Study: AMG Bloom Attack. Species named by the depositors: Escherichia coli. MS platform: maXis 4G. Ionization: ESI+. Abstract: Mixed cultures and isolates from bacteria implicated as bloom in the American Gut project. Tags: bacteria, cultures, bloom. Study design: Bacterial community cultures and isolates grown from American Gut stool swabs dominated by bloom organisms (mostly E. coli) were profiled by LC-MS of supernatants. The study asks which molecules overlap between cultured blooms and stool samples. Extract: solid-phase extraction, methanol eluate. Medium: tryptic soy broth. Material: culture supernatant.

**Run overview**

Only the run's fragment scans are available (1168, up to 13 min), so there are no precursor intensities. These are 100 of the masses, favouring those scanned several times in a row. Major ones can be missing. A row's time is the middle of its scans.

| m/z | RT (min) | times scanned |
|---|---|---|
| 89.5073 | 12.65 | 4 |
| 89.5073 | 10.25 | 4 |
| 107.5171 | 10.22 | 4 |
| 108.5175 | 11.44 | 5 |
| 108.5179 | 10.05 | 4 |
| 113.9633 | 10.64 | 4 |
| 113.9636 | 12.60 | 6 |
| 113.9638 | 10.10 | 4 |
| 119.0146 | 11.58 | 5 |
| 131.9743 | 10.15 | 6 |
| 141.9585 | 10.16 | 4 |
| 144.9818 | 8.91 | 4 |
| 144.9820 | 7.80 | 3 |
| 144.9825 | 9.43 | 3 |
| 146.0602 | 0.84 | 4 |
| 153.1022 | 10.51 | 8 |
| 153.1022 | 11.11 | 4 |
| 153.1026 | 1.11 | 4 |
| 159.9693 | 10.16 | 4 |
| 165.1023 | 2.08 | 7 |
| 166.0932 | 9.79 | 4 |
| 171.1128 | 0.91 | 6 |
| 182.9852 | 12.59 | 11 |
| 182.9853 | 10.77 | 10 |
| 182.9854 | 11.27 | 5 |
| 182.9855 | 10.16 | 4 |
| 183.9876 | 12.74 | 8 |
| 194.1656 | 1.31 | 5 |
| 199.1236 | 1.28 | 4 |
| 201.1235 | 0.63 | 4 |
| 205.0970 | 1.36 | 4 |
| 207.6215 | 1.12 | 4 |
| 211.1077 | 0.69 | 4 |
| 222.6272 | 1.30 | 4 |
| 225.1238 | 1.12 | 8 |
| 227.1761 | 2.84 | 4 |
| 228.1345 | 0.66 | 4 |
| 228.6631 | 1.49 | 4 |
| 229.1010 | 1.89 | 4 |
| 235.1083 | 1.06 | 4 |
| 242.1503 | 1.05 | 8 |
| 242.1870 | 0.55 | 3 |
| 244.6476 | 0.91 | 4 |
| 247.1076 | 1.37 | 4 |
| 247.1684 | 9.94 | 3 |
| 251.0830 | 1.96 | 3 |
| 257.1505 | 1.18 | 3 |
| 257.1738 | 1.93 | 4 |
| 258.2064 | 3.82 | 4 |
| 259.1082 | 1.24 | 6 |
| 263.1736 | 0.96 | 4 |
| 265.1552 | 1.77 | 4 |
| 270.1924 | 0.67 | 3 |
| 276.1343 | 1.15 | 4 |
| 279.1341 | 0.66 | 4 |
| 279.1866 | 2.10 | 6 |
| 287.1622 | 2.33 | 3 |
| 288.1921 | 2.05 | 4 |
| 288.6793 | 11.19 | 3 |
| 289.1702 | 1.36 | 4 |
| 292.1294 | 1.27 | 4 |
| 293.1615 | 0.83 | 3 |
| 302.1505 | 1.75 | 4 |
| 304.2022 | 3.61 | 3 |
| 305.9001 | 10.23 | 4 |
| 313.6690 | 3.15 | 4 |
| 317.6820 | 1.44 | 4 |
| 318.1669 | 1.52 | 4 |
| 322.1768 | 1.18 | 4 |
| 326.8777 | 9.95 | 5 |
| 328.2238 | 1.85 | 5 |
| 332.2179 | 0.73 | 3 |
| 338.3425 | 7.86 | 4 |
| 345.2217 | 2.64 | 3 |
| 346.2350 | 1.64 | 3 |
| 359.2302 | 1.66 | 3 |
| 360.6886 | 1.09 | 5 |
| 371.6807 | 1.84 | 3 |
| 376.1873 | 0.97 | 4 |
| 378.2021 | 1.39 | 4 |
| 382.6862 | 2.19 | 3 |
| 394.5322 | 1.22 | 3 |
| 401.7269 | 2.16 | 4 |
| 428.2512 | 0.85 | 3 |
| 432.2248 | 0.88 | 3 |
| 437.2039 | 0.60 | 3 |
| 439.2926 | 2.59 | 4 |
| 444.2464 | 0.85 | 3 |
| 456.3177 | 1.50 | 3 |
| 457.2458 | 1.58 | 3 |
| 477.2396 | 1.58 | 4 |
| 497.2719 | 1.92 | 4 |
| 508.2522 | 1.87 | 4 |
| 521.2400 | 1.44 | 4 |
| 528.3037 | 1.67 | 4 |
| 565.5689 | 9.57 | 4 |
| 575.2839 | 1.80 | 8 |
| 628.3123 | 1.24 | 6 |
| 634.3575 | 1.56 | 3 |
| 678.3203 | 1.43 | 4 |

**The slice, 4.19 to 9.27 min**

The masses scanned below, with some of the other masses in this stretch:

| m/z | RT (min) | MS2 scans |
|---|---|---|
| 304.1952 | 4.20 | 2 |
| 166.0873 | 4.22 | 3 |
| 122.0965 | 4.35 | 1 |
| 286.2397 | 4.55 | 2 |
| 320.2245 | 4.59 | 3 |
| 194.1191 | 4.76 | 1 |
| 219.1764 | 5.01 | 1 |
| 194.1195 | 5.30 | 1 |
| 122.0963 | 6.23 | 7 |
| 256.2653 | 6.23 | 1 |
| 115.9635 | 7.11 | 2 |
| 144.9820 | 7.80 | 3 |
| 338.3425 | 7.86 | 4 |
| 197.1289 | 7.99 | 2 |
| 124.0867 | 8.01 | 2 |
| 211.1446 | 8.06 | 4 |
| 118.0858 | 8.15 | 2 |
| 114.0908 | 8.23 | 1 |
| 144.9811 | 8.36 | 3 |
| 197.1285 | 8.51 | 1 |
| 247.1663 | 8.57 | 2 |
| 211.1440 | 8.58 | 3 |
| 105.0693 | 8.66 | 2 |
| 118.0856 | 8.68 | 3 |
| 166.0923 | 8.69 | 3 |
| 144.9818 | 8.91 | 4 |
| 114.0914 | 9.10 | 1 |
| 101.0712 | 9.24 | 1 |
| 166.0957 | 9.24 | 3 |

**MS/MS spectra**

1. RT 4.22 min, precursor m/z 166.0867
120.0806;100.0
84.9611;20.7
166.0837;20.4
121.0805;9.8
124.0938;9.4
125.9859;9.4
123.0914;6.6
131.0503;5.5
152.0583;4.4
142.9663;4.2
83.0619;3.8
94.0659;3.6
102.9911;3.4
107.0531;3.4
Ion formula C9H12NO2+; adduct and structure open. Estimated probability 1.00.

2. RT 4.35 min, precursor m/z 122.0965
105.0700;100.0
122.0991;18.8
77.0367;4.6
Ion formula C8H12N+; adduct and structure open. Estimated probability 1.00.

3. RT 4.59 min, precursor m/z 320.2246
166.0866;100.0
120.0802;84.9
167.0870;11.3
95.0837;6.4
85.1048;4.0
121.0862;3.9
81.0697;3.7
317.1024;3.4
Characteristic ions: 120.0802 phenylalanine immonium. Neutral formula C19H29NO3 ([M+H]+); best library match Phe-C10:0, SMILES c1ccc(CC(NC(=O)CCCCCCCCC)C(=O)O)cc1.

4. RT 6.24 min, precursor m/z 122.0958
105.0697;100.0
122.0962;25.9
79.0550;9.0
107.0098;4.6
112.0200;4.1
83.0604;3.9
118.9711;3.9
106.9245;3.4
Assigned ions: 105.0697 C8H9+, 79.0550 C6H7+. Ion formula C8H12N+; adduct and structure open. Estimated probability 0.99. Likely class: Benzene and substituted derivatives.

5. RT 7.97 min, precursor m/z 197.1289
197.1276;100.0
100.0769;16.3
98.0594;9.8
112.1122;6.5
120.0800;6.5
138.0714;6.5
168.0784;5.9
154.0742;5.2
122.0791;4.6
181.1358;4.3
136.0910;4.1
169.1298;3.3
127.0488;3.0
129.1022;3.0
Peaks explained: 112.1122 C7H14N+, 100.0769 C5H10NO+, 98.0594 C5H8NO+. C10H17N2O2+; most likely C10H16N2O2 as [M+H]+. No structure assigned. Estimated probability 0.72.

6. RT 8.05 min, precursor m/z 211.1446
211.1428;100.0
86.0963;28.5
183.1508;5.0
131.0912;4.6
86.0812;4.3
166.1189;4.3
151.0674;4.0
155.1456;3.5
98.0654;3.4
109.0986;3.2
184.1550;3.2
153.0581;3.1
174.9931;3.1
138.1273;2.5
Losses from the precursor: CO to 183.1508. C11H19N2O2+; most likely C11H18N2O2 as [M+H]+. No structure assigned.

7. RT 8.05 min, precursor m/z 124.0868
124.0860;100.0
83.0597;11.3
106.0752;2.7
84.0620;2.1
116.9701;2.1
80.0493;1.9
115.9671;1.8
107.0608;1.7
Losses from the precursor: NH3 to 107.0608. Fragments: 107.0608 C6H7N2+, 83.0597 C4H7N2+, 80.0493 C5H6N+. Ion formula probably C6H10N3+. Estimated probability 0.77.

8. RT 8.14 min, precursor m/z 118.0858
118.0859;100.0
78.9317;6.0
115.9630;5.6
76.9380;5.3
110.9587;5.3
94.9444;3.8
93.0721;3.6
Ion formula probably C5H12NO2+.

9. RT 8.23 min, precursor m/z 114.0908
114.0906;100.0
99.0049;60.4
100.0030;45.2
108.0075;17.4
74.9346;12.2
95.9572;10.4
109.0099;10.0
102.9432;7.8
Ion formula probably C6H12NO+. Some main peaks are unassigned, so the spectrum may be mixed.

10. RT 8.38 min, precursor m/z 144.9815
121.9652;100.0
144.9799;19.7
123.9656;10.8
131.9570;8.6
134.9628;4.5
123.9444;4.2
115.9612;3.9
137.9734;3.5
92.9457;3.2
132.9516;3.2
Ion formula probably C2H7ClO3P+. This scan alone may not settle the call. Some main peaks are unassigned, so the spectrum may be mixed.

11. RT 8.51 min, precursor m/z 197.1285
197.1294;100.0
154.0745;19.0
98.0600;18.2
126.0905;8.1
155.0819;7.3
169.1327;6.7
C10H17N2O2+; most likely C10H16N2O2 as [M+H]+. No structure assigned. Estimated probability 0.91.
Candidates for C10H16N2O2 [M+H]+, with the chance of each:
10% 2-(oxolan-2-yl)-4-propyl-1,4-dihydroimidazol-5-one, CCCC1N=C(C2CCCO2)NC1=O
3% Akodionine, CC(C)C1NC(=O)N2C(=O)CCCC12
87% something else

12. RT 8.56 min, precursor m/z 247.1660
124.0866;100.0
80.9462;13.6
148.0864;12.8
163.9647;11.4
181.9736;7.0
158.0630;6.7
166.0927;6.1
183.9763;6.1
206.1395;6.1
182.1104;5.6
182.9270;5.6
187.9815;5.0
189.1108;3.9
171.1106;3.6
Ion formula C12H19N6+; adduct and structure open. This scan alone may not settle the call. Estimated probability 0.97.

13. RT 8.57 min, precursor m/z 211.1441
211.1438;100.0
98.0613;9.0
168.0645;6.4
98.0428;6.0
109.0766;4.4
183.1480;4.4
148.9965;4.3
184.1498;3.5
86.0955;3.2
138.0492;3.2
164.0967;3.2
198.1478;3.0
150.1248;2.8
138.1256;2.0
Losses from the precursor: CO to 183.1480. Fragment formulas: 183.1480 C10H19N2O+, 109.0766 C6H9N2+, 98.0613 C5H8NO+, 86.0955 C5H12N+. C11H19N2O2+; most likely C11H18N2O2 as [M+H]+. No structure assigned.

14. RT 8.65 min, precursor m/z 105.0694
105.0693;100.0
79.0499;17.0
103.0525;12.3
Ion formula C8H9+; adduct and structure open. This scan alone may not settle the call.

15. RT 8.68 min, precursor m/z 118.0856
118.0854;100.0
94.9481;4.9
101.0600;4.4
Losses from the precursor: NH3 to 101.0600. Ion formula C5H12NO2+; adduct and structure open. This scan alone may not settle the call.

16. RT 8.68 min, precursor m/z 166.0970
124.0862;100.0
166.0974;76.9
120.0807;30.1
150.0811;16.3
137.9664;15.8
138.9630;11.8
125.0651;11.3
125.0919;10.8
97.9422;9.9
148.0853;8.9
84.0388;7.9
Losses from the precursor: C2H2O to 124.0862. C8H12N3O+; most likely C8H11N3O as [M+H]+. No structure assigned. This scan alone may not settle the call. Estimated probability 0.87.
Candidates for C8H11N3O [M+H]+, with the chance of each:
15% N-(4,6-dimethylpyrimidin-2-yl)acetamide, CC(=O)Nc1nc(C)cc(C)n1
85% something else

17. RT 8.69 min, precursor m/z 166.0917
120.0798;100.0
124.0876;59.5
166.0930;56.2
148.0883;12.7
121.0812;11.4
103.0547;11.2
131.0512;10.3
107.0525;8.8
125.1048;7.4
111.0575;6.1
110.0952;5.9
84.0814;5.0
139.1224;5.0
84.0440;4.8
Formula: undetermined. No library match.

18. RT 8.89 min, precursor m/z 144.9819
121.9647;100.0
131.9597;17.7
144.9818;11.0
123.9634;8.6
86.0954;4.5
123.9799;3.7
Likely inorganic or metal-containing ion. Estimated probability 0.80.

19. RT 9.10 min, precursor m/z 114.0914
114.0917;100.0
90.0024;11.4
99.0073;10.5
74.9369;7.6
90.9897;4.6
Ion formula probably C6H12NO+. This scan alone may not settle the call.

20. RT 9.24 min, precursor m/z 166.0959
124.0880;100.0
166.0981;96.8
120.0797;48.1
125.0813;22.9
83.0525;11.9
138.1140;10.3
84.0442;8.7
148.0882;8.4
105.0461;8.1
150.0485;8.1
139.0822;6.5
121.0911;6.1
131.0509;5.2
C8H12N3O+; most likely C8H11N3O as [M+H]+. No structure assigned.

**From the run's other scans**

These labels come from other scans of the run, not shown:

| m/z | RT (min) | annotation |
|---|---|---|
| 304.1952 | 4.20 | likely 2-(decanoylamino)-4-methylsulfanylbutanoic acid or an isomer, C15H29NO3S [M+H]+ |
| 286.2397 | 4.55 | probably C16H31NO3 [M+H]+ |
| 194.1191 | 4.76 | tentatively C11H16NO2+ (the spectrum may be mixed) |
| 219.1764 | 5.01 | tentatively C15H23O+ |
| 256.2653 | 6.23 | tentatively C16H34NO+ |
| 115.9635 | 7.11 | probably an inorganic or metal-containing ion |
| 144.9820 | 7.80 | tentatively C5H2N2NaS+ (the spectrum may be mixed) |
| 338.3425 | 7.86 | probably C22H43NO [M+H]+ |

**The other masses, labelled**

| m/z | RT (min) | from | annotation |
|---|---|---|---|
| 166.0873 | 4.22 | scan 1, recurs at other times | C9H12NO2+ (perhaps background, or a peak's tail) |
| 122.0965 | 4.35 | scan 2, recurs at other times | C8H12N+ (perhaps background, or a peak's tail) |
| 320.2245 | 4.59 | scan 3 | putatively Phe-C10:0, C19H29NO3 [M+H]+ |
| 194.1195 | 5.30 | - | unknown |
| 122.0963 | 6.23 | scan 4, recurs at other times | C8H12N+ (perhaps background, or a peak's tail) |
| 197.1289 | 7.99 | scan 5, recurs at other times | probably C10H16N2O2 [M+H]+ (perhaps background, or a peak's tail) |
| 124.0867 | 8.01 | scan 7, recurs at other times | tentatively C6H10N3+ (perhaps background, or a peak's tail) |
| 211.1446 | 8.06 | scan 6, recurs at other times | probably C11H18N2O2 [M+H]+ (perhaps background, or a peak's tail) |
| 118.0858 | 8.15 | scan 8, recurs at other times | tentatively C5H12NO2+ (perhaps background, or a peak's tail) |
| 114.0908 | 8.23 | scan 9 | tentatively C6H12NO+ (the spectrum may be mixed) |
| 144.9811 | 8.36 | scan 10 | tentatively C2H7ClO3P+ (the spectrum may be mixed) |
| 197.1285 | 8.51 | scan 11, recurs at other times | probably C10H16N2O2 [M+H]+ (perhaps background, or a peak's tail) |
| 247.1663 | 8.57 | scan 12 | probably C12H19N6+ |
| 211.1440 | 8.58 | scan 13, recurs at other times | probably C11H18N2O2 [M+H]+ (perhaps background, or a peak's tail) |
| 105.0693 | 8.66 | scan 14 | probably C8H9+ |
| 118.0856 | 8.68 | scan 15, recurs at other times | probably C5H12NO2+ (perhaps background, or a peak's tail) |
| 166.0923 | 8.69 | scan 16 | probably C8H11N3O [M+H]+ |
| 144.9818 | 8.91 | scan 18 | probably an inorganic or metal-containing ion |
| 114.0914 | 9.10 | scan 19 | tentatively C6H12NO+ |
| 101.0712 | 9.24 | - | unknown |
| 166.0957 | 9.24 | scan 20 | probably C8H11N3O [M+H]+ |